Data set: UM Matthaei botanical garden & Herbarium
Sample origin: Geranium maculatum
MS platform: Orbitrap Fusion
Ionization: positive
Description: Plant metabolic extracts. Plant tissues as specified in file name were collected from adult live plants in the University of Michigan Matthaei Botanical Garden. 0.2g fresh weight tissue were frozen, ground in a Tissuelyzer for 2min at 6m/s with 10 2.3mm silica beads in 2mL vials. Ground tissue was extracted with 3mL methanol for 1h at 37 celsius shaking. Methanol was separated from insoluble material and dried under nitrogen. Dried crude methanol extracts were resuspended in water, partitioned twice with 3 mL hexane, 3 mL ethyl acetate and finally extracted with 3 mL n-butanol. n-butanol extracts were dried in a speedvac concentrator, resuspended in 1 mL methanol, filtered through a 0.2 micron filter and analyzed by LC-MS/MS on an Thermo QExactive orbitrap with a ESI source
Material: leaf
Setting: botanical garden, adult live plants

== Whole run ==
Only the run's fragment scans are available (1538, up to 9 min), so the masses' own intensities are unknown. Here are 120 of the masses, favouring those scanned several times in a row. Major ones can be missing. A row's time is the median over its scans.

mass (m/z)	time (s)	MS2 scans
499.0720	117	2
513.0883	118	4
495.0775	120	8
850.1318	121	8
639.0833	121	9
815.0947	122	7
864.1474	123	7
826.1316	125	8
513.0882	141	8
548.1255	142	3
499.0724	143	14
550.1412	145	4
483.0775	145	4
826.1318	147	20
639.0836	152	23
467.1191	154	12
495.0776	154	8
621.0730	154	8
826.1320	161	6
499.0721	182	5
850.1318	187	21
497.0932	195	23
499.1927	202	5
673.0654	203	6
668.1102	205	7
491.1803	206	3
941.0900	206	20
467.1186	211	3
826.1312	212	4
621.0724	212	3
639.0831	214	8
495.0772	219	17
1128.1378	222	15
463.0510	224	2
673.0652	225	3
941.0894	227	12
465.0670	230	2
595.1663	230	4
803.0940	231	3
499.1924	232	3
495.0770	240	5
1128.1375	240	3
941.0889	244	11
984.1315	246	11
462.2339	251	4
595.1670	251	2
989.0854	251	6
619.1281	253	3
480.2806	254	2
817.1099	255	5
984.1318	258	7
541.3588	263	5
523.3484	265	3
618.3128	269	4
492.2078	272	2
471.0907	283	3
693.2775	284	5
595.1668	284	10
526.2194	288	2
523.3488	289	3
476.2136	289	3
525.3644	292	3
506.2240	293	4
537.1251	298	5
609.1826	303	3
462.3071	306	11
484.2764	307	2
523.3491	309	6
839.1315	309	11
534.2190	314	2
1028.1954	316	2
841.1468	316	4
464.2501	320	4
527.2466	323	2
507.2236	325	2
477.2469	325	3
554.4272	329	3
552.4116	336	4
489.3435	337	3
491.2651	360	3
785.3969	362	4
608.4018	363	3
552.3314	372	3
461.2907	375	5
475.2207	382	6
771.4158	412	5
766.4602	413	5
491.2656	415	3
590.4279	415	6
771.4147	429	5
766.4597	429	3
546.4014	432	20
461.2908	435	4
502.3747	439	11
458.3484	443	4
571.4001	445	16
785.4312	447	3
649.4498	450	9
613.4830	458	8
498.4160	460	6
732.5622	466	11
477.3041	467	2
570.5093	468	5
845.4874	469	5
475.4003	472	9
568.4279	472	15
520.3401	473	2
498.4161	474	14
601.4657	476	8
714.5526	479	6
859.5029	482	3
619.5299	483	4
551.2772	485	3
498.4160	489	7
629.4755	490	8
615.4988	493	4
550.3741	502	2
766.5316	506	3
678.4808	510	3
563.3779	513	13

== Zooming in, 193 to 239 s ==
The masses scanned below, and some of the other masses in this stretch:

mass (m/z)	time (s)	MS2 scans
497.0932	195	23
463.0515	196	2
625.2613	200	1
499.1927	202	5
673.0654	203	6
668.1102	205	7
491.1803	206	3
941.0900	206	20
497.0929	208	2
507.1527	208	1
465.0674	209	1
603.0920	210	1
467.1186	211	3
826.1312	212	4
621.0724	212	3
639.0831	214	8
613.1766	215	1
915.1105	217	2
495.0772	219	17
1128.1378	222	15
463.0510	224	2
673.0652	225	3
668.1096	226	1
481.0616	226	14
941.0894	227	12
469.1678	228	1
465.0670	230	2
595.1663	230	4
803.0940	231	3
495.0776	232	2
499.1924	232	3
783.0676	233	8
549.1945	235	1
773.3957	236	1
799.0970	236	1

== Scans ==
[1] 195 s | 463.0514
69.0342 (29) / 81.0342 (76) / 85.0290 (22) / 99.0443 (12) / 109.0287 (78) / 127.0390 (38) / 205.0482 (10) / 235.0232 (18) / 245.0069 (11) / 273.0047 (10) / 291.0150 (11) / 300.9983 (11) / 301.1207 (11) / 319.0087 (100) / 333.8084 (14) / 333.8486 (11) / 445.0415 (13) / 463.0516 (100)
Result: The ion is C20H15O13+. Estimated probability 0.98.
Peaks: 463.0516 = C20H15O13+ precursor | 445.0415 = C20H13O12+ (H2O lost) | 291.0150 = C13H7O8+ (C7H8O5 lost) | 235.0232 = C11H7O6+ | 127.0390 = C6H7O3+ | 109.0287 = C6H5O2+ | 99.0443 = C5H7O2+ | 85.0290 = C4H5O2+ | 81.0342 = C5H5O+ | 69.0342 = C4H5O+

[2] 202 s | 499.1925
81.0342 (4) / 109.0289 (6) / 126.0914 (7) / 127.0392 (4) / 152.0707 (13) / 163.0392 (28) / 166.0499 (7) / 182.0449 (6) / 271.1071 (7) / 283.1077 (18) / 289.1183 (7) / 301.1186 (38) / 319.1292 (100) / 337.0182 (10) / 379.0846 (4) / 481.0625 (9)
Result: Ion C22H31N2O11+, likely [M+H]+ of C22H30N2O11; structure open. A better scan would help confirm this. Estimated probability 0.80.
Peaks: 319.1292 = C16H19N2O5+ (C6H12O6 lost) | 301.1186 = C16H17N2O4+ (C6H14O7 lost) | 289.1183 = C15H17N2O4+ | 271.1071 = C15H15N2O3+ | 182.0449 = C8H8NO4+ | 166.0499 = C8H8NO3+ | 163.0392 = C9H7O3+ | 152.0707 = C8H10NO2+ | 127.0392 = C6H7O3+ | 126.0914 = C7H12NO+ | 109.0289 = C6H5O2+ | 81.0342 = C5H5O+

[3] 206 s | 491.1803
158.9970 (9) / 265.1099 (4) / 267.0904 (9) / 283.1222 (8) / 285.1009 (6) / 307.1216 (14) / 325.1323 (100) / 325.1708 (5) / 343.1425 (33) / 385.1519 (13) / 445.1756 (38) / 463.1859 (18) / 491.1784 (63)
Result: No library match. Candidate ion formulas, none certain: C19H31N4O9S+ 0.18. Losses from the precursor: CO to 463.1859, CH2O2 to 445.1756.

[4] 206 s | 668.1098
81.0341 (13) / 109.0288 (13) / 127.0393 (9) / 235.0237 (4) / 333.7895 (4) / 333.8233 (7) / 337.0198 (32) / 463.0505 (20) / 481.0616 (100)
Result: Ion C27H26NO19+, likely [M+NH4]+ of C27H22O19; structure open. Estimated probability 0.92.
Peaks: 481.0616 = C20H17O14+ (C7H9NO5 lost) | 463.0505 = C20H15O13+ | 337.0198 = C14H9O10+ | 235.0237 = C11H7O6+ | 127.0393 = C6H7O3+ | 109.0288 = C6H5O2+ | 81.0341 = C5H5O+

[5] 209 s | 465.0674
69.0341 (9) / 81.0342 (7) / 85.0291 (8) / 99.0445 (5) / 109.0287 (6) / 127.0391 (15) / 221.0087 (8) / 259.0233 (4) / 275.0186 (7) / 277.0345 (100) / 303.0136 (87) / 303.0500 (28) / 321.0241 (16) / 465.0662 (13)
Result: Ion C20H17O13+, likely [M+H-H2O]+ of C20H18O14; structure open. Estimated probability 0.80.
Possible structures for C20H18O14 [M+H-H2O]+ (probability): O=C1OCC2OC(O)C(O)C(OC(=O)c3cc(O)c(O)c(O)c3-c3c1cc(O)c(O)c3O)C2O (0.05) | O=C1OCC2OC(O)C(OC(=O)c3cc(O)c(O)c(O)c3-c3c1cc(O)c(O)c3O)C(O)C2O (0.04) | O=C1OC2C(O)OC(CO)C(O)C2OC(=O)c2cc(O)c(O)c(O)c2-c2c1cc(O)c(O)c2O (0.04) | O=CC(O)C1OC(=O)c2cc(O)c(O)c(O)c2-c2c(cc(O)c(O)c2O)C(=O)OCC(O)C1O (0.04) | O=C1OCC2OC(O)C(O)C(O)C2OC(=O)c2cc(O)c(O)c(O)c2-c2c1cc(O)c(O)c2O (0.04) | not listed (0.79)
Peaks: 465.0662 = C20H17O13+ precursor | 321.0241 = C14H9O9+ (C6H8O4 lost) | 303.0500 = C15H11O7+ (C5H6O6 lost) | 277.0345 = C13H9O7+ (C7H8O6 lost) | 275.0186 = C13H7O7+ (C7H10O6 lost) | 259.0233 = C13H7O6+ | 127.0391 = C6H7O3+ | 109.0287 = C6H5O2+ | 99.0445 = C5H7O2+ | 85.0291 = C4H5O2+ | 81.0342 = C5H5O+ | 69.0341 = C4H5O+

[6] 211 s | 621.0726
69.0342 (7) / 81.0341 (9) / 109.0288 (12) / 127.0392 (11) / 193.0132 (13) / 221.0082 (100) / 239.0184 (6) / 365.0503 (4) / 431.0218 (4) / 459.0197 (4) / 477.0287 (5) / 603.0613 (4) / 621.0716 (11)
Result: Best ion formula, uncertain: C26H21O18+. Estimated probability 0.51.
Peaks: 621.0716 = C26H21O18+ precursor | 603.0613 = C26H19O17+ (H2O lost) | 477.0287 = C20H13O14+ (C6H8O4 lost) | 459.0197 = C20H11O13+ (C6H10O5 lost) | 365.0503 = C16H13O10+ | 239.0184 = C10H7O7+ | 193.0132 = C9H5O5+ | 127.0392 = C6H7O3+ | 109.0288 = C6H5O2+ | 81.0341 = C5H5O+ | 69.0342 = C4H5O+

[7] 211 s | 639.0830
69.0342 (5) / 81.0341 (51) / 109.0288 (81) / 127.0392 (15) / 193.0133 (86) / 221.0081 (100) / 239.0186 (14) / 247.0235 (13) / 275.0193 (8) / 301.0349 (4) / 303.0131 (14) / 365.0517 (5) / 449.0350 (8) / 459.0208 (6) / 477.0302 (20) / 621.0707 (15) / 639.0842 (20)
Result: The ion is best explained as C26H23O19+.
Peaks: 639.0842 = C26H23O19+ precursor | 621.0707 = C26H21O18+ (H2O lost) | 477.0302 = C20H13O14+ (C6H10O5 lost) | 459.0208 = C20H11O13+ (C6H12O6 lost) | 449.0350 = C19H13O13+ (C7H10O6 lost) | 365.0517 = C16H13O10+ | 301.0349 = C15H9O7+ | 275.0193 = C13H7O7+ | 247.0235 = C12H7O6+ | 239.0186 = C10H7O7+ | 193.0133 = C9H5O5+ | 127.0392 = C6H7O3+ | 109.0288 = C6H5O2+ | 81.0341 = C5H5O+ | 69.0342 = C4H5O+

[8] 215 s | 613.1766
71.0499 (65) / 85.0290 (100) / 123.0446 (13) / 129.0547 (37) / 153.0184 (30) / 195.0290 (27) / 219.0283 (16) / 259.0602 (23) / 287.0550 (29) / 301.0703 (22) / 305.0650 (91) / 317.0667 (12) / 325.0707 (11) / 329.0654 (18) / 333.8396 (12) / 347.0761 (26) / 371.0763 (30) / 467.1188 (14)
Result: Ion C27H33O16+, likely [M+H]+ of C27H32O16; structure open. Estimated probability 1.00.
Peaks: 467.1188 = C21H23O12+ (C6H10O4 lost) | 371.0763 = C19H15O8+ | 347.0761 = C17H15O8+ | 329.0654 = C17H13O7+ | 325.0707 = C18H13O6+ | 317.0667 = C16H13O7+ | 305.0650 = C15H13O7+ | 301.0703 = C16H13O6+ | 287.0550 = C15H11O6+ | 259.0602 = C14H11O5+ | 219.0283 = C11H7O5+ | 195.0290 = C9H7O5+ | 153.0184 = C7H5O4+ | 129.0547 = C6H9O3+ | 123.0446 = C7H7O2+ | 85.0290 = C4H5O2+ | 71.0499 = C4H7O+

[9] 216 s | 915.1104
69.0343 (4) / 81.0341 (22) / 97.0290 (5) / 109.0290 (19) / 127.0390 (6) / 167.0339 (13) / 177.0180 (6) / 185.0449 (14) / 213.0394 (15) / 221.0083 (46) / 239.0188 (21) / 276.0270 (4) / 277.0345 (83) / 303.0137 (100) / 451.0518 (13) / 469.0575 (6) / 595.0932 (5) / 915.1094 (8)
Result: The ion is C39H31O26+. Estimated probability 0.96.
Peaks: 915.1094 = C39H31O26+ precursor | 595.0932 = C25H23O17+ | 451.0518 = C19H15O13+ | 277.0345 = C13H9O7+ | 239.0188 = C10H7O7+ | 213.0394 = C9H9O6+ | 185.0449 = C8H9O5+ | 177.0180 = C9H5O4+ | 167.0339 = C8H7O4+ | 127.0390 = C6H7O3+ | 109.0290 = C6H5O2+ | 97.0290 = C5H5O2+ | 81.0341 = C5H5O+ | 69.0343 = C4H5O+

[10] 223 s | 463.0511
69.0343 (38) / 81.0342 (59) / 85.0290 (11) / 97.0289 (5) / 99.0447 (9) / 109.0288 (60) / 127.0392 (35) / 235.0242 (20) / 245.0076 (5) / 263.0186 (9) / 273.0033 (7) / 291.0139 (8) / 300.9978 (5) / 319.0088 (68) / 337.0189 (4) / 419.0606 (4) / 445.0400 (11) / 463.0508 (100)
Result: The ion is C20H15O13+. Estimated probability 0.98.
Peaks: 463.0508 = C20H15O13+ precursor | 445.0400 = C20H13O12+ (H2O lost) | 419.0606 = C19H15O11+ (CO2 lost) | 337.0189 = C14H9O10+ (C6H6O3 lost) | 291.0139 = C13H7O8+ (C7H8O5 lost) | 263.0186 = C12H7O7+ | 235.0242 = C11H7O6+ | 127.0392 = C6H7O3+ | 109.0288 = C6H5O2+ | 99.0447 = C5H7O2+ | 97.0289 = C5H5O2+ | 85.0290 = C4H5O2+ | 81.0342 = C5H5O+ | 69.0343 = C4H5O+

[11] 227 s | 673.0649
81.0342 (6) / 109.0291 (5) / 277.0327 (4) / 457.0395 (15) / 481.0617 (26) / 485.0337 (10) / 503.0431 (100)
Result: Ion C27H22NaO19+, likely [M+Na]+ of C27H22O19; structure open. Estimated probability 0.94. Likely class: Tannins.
Possible structures for C27H22O19 [M+Na]+ (probability): furosin, O=C1OC2C(CO)OC(OC(=O)c3cc(O)c(O)c(O)c3)C(OC(=O)c3cc(O)c(O)c4c3C3C1=CC(=O)C(O)(O)C3(O)O4)C2O (0.18) | O=C1OC2C(CO)OC(OC(=O)c3cc(O)c(O)c(O)c3)C(OC(=O)c3cc(O)c(O)c4c3C3C1=CC(=O)C(O)(O4)C3(O)O)C2O (0.03) | not listed (0.79)
Peaks: 503.0431 = C20H16NaO14+ (C7H6O5 lost) | 277.0327 = C11H10NaO7+ | 109.0291 = C6H5O2+ | 81.0342 = C5H5O+

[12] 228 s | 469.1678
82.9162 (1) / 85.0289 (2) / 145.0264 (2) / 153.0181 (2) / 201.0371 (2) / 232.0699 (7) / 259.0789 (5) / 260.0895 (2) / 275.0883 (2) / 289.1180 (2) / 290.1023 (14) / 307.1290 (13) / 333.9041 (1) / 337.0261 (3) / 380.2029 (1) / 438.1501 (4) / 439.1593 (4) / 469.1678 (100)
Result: Best ion formula, uncertain: C20H30NaO11+.

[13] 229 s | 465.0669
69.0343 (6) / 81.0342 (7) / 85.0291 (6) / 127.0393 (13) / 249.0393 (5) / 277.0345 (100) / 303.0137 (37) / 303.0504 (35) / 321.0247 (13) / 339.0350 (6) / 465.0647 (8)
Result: The ion is C20H17O13+. Estimated probability 0.99.
Peaks: 465.0647 = C20H17O13+ precursor | 339.0350 = C14H11O10+ (C6H6O3 lost) | 321.0247 = C14H9O9+ (C6H8O4 lost) | 303.0504 = C15H11O7+ (C5H6O6 lost) | 277.0345 = C13H9O7+ (C7H8O6 lost) | 249.0393 = C12H9O6+ | 127.0393 = C6H7O3+ | 85.0291 = C4H5O2+ | 81.0342 = C5H5O+ | 69.0343 = C4H5O+

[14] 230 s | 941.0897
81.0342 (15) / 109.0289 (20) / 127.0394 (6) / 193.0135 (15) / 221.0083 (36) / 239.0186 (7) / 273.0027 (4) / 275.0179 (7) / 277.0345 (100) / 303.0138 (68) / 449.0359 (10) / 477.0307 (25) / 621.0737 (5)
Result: Best ion formula, uncertain: C40H29O27+. Estimated probability 0.78.
Peaks: 621.0737 = C26H21O18+ | 477.0307 = C20H13O14+ | 449.0359 = C19H13O13+ | 277.0345 = C13H9O7+ | 275.0179 = C13H7O7+ | 239.0186 = C10H7O7+ | 193.0135 = C9H5O5+ | 127.0394 = C6H7O3+ | 109.0289 = C6H5O2+ | 81.0342 = C5H5O+

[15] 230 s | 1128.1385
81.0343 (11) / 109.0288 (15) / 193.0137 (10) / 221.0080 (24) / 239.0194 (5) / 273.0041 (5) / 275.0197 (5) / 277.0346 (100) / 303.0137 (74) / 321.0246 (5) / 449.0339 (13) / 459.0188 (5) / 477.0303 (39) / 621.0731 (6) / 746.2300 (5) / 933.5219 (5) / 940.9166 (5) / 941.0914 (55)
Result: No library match. No confident formula. By mass alone: 109.0288 C6H5O2+, 81.0343 C5H5O+.

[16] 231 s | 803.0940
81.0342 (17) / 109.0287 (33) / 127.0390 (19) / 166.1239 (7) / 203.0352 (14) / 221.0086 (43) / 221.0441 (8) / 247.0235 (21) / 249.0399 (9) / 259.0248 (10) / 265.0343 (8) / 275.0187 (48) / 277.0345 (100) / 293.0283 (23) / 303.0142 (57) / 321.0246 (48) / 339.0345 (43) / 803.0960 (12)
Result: Ion C34H27O23+, likely [M+H]+ of C34H26O23; structure open. Estimated probability 0.75. Likely class: Tannins.
Peaks: 803.0960 = C34H27O23+ precursor | 339.0345 = C14H11O10+ | 321.0246 = C14H9O9+ | 293.0283 = C13H9O8+ | 277.0345 = C13H9O7+ | 275.0187 = C13H7O7+ | 265.0343 = C12H9O7+ | 259.0248 = C13H7O6+ | 249.0399 = C12H9O6+ | 247.0235 = C12H7O6+ | 221.0441 = C11H9O5+ | 127.0390 = C6H7O3+ | 109.0287 = C6H5O2+ | 81.0342 = C5H5O+

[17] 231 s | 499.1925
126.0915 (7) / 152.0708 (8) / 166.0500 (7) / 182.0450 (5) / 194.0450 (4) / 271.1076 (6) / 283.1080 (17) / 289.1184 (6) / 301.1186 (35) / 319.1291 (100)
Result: Ion C22H31N2O11+, likely [M+H]+ of C22H30N2O11; structure open. Estimated probability 0.86.
Peaks: 319.1291 = C16H19N2O5+ (C6H12O6 lost) | 301.1186 = C16H17N2O4+ (C6H14O7 lost) | 289.1184 = C15H17N2O4+ | 271.1076 = C15H15N2O3+ | 194.0450 = C9H8NO4+ | 182.0450 = C8H8NO4+ | 166.0500 = C8H8NO3+ | 152.0708 = C8H10NO2+ | 126.0915 = C7H12NO+

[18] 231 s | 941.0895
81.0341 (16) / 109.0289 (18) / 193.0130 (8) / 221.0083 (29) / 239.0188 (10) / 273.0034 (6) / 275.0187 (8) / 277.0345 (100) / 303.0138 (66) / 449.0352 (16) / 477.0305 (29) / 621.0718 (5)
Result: Best ion formula, uncertain: C40H29O27+. Estimated probability 0.78. Likely class: Tannins.
Peaks: 621.0718 = C26H21O18+ | 477.0305 = C20H13O14+ | 449.0352 = C19H13O13+ | 277.0345 = C13H9O7+ | 275.0187 = C13H7O7+ | 239.0188 = C10H7O7+ | 193.0130 = C9H5O5+ | 109.0289 = C6H5O2+ | 81.0341 = C5H5O+

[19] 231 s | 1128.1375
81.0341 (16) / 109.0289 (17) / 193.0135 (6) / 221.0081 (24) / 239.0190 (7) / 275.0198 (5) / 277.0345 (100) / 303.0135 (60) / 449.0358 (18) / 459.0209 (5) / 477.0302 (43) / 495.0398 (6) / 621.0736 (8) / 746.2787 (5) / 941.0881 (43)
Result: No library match. No confident formula. By mass alone: 109.0289 C6H5O2+, 81.0341 C5H5O+.

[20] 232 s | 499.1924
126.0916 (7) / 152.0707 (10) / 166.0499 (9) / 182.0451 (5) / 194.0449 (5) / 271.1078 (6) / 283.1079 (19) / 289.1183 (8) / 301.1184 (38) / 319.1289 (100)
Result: Ion C22H31N2O11+, likely [M+H]+ of C22H30N2O11; structure open. Estimated probability 0.86.
Peaks: 319.1289 = C16H19N2O5+ (C6H12O6 lost) | 301.1184 = C16H17N2O4+ (C6H14O7 lost) | 289.1183 = C15H17N2O4+ | 271.1078 = C15H15N2O3+ | 194.0449 = C9H8NO4+ | 182.0451 = C8H8NO4+ | 166.0499 = C8H8NO3+ | 152.0707 = C8H10NO2+ | 126.0916 = C7H12NO+

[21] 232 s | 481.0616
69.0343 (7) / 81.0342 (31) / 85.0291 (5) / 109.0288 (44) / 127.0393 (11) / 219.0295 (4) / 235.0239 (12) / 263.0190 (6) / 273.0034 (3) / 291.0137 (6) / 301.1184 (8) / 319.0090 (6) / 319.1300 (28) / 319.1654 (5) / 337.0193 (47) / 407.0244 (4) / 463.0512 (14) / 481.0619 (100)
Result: Ion C20H17O14+, likely [M+H]+ of C20H16O14; structure open. Estimated probability 0.73.
Peaks: 481.0619 = C20H17O14+ precursor | 463.0512 = C20H15O13+ (H2O lost) | 407.0244 = C17H11O12+ (C3H6O2 lost) | 337.0193 = C14H9O10+ (C6H8O4 lost) | 291.0137 = C13H7O8+ (C7H10O6 lost) | 263.0190 = C12H7O7+ | 235.0239 = C11H7O6+ | 219.0295 = C11H7O5+ | 127.0393 = C6H7O3+ | 109.0288 = C6H5O2+ | 85.0291 = C4H5O2+ | 81.0342 = C5H5O+ | 69.0343 = C4H5O+

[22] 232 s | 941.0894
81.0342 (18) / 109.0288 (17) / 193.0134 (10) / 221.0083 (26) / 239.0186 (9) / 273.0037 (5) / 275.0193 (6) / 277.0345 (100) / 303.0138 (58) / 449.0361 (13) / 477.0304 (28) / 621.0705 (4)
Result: Best ion formula, uncertain: C40H29O27+. Estimated probability 0.78.
Peaks: 621.0705 = C26H21O18+ | 477.0304 = C20H13O14+ | 449.0361 = C19H13O13+ | 277.0345 = C13H9O7+ | 275.0193 = C13H7O7+ | 239.0186 = C10H7O7+ | 193.0134 = C9H5O5+ | 109.0288 = C6H5O2+ | 81.0342 = C5H5O+

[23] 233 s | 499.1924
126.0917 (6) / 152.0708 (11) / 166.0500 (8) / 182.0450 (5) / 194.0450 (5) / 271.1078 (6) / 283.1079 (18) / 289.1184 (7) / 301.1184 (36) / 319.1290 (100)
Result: Ion C22H31N2O11+, likely [M+H]+ of C22H30N2O11; structure open. Estimated probability 0.86.
Peaks: 319.1290 = C16H19N2O5+ (C6H12O6 lost) | 301.1184 = C16H17N2O4+ (C6H14O7 lost) | 289.1184 = C15H17N2O4+ | 271.1078 = C15H15N2O3+ | 194.0450 = C9H8NO4+ | 182.0450 = C8H8NO4+ | 166.0500 = C8H8NO3+ | 152.0708 = C8H10NO2+ | 126.0917 = C7H12NO+

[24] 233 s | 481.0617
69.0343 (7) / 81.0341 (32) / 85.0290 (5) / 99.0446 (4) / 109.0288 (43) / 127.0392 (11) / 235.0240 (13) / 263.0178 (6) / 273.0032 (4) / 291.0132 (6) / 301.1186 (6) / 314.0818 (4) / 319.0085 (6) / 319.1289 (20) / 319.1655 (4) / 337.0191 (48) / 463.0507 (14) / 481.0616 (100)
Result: Ion C20H17O14+, likely [M+H]+ of C20H16O14; structure open. Estimated probability 0.73.
Peaks: 481.0616 = C20H17O14+ precursor | 463.0507 = C20H15O13+ (H2O lost) | 337.0191 = C14H9O10+ (C6H8O4 lost) | 291.0132 = C13H7O8+ (C7H10O6 lost) | 263.0178 = C12H7O7+ | 235.0240 = C11H7O6+ | 127.0392 = C6H7O3+ | 109.0288 = C6H5O2+ | 99.0446 = C5H7O2+ | 85.0290 = C4H5O2+ | 81.0341 = C5H5O+ | 69.0343 = C4H5O+

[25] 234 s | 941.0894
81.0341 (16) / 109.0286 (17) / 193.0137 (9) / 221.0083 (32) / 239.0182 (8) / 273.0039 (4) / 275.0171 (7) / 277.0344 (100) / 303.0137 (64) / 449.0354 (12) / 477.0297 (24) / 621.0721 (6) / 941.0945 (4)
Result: Best ion formula, uncertain: C40H29O27+. Estimated probability 0.78.
Peaks: 941.0945 = C40H29O27+ precursor | 621.0721 = C26H21O18+ | 477.0297 = C20H13O14+ | 449.0354 = C19H13O13+ | 277.0344 = C13H9O7+ | 239.0182 = C10H7O7+ | 193.0137 = C9H5O5+ | 109.0286 = C6H5O2+ | 81.0341 = C5H5O+

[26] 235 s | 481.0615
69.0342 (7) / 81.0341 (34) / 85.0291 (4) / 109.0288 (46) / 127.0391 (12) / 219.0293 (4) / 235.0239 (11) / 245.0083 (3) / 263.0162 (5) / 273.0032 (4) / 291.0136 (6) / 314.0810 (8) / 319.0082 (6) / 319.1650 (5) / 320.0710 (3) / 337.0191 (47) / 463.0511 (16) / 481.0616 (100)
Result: Ion C20H17O14+, likely [M+H]+ of C20H16O14; structure open. Estimated probability 0.73.
Peaks: 481.0616 = C20H17O14+ precursor | 463.0511 = C20H15O13+ (H2O lost) | 337.0191 = C14H9O10+ (C6H8O4 lost) | 291.0136 = C13H7O8+ (C7H10O6 lost) | 235.0239 = C11H7O6+ | 219.0293 = C11H7O5+ | 127.0391 = C6H7O3+ | 109.0288 = C6H5O2+ | 85.0291 = C4H5O2+ | 81.0341 = C5H5O+ | 69.0342 = C4H5O+

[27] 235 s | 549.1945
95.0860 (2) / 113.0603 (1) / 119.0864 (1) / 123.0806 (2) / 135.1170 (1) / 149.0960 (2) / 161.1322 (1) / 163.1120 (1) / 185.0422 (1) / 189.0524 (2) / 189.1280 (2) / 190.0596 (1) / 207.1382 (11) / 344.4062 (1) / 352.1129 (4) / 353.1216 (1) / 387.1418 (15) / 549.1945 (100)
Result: Best ion formula, uncertain: C25H34NaO12+. Estimated probability 0.79.
Peaks: 549.1945 = C25H34NaO12+ precursor | 387.1418 = C19H24NaO7+ (C6H10O5 lost) | 352.1129 = C15H21NaO8+• | 207.1382 = C13H19O2+ | 189.1280 = C13H17O+ | 189.0524 = C9H10NaO3+ | 185.0422 = C6H10NaO5+ | 163.1120 = C11H15O+ | 161.1322 = C12H17+ | 149.0960 = C10H13O+ | 135.1170 = C10H15+ | 123.0806 = C8H11O+ | 119.0864 = C9H11+ | 113.0603 = C6H9O2+ | 95.0860 = C7H11+

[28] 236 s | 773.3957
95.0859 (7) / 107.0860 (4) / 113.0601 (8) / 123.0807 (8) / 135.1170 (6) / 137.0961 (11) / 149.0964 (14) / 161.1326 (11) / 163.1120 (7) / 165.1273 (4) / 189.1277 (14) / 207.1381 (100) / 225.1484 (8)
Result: The ion is C38H61O16+. Estimated probability 0.99.
Peaks: 225.1484 = C13H21O3+ | 207.1381 = C13H19O2+ | 189.1277 = C13H17O+ | 165.1273 = C11H17O+ | 163.1120 = C11H15O+ | 161.1326 = C12H17+ | 149.0964 = C10H13O+ | 137.0961 = C9H13O+ | 135.1170 = C10H15+ | 123.0807 = C8H11O+ | 113.0601 = C6H9O2+ | 107.0860 = C8H11+ | 95.0859 = C7H11+

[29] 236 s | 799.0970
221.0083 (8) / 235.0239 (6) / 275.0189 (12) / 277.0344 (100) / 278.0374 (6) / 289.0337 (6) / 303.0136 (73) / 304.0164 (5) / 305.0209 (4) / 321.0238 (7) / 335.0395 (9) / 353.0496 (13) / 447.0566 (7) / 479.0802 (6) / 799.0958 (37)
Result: Ion C35H27O22+, likely [M+H]+ of C35H26O22; structure open. Estimated probability 0.79. Likely class: Tannins.
Peaks: 799.0958 = C35H27O22+ precursor | 479.0802 = C21H19O13+ | 447.0566 = C20H15O12+ | 353.0496 = C15H13O10+ | 335.0395 = C15H11O9+ | 321.0238 = C14H9O9+ | 289.0337 = C14H9O7+ | 277.0344 = C13H9O7+ | 275.0189 = C13H7O7+ | 235.0239 = C11H7O6+

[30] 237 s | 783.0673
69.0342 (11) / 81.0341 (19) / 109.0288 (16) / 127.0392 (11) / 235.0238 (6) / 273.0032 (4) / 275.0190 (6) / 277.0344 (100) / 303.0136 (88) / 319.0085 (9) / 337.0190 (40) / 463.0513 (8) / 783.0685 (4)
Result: The ion is C34H23O22+. Estimated probability 0.99.
Peaks: 783.0685 = C34H23O22+ precursor | 463.0513 = C20H15O13+ | 337.0190 = C14H9O10+ | 277.0344 = C13H9O7+ | 275.0190 = C13H7O7+ | 235.0238 = C11H7O6+ | 127.0392 = C6H7O3+ | 109.0288 = C6H5O2+ | 81.0341 = C5H5O+ | 69.0342 = C4H5O+

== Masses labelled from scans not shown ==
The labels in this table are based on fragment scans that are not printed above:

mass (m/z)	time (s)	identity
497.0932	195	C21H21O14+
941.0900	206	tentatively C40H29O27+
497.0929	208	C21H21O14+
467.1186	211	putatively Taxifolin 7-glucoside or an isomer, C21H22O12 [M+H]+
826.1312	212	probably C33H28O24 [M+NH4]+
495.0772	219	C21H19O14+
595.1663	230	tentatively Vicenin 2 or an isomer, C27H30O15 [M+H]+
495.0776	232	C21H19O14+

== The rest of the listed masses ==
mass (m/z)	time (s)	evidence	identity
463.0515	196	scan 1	C20H15O13+
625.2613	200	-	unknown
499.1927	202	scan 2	probably C22H30N2O11 [M+H]+
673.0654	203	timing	probably [M+Na]+ of the molecule that gives 668.1102 (C27H22O19)
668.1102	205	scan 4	probably C27H22O19 [M+NH4]+
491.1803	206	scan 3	unknown
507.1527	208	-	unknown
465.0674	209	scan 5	probably C20H18O14 [M+H-H2O]+
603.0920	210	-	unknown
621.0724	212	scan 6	tentatively C26H21O18+
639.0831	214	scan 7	C26H23O19+
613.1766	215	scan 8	probably C27H32O16 [M+H]+
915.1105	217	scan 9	C39H31O26+
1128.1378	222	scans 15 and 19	unknown
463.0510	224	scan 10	C20H15O13+
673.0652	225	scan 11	probably C27H22O19 [M+Na]+
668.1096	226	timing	probably [M+NH4]+ of the molecule that gives 673.0652 (C27H22O19)
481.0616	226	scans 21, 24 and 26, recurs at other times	probably C20H16O14 [M+H]+ (perhaps background, or a peak's tail)
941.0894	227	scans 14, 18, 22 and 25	tentatively C40H29O27+
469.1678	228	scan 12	tentatively C20H30NaO11+
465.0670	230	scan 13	C20H17O13+
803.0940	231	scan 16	probably C34H26O23 [M+H]+
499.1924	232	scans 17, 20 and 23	probably C22H30N2O11 [M+H]+
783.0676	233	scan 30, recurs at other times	C34H23O22+ (perhaps background, or a peak's tail)
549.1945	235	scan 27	tentatively C25H34NaO12+
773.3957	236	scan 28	C38H61O16+
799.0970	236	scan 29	probably C35H26O22 [M+H]+

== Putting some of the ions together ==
- At 205 s, 2 masses probably come from one molecule, C27H22O19: 668.1102 [M+NH4]+ and 673.0654 [M+Na]+.
- At 225 s, 2 masses probably come from one molecule, C27H22O19: 673.0652 [M+Na]+ and 668.1096 [M+NH4]+.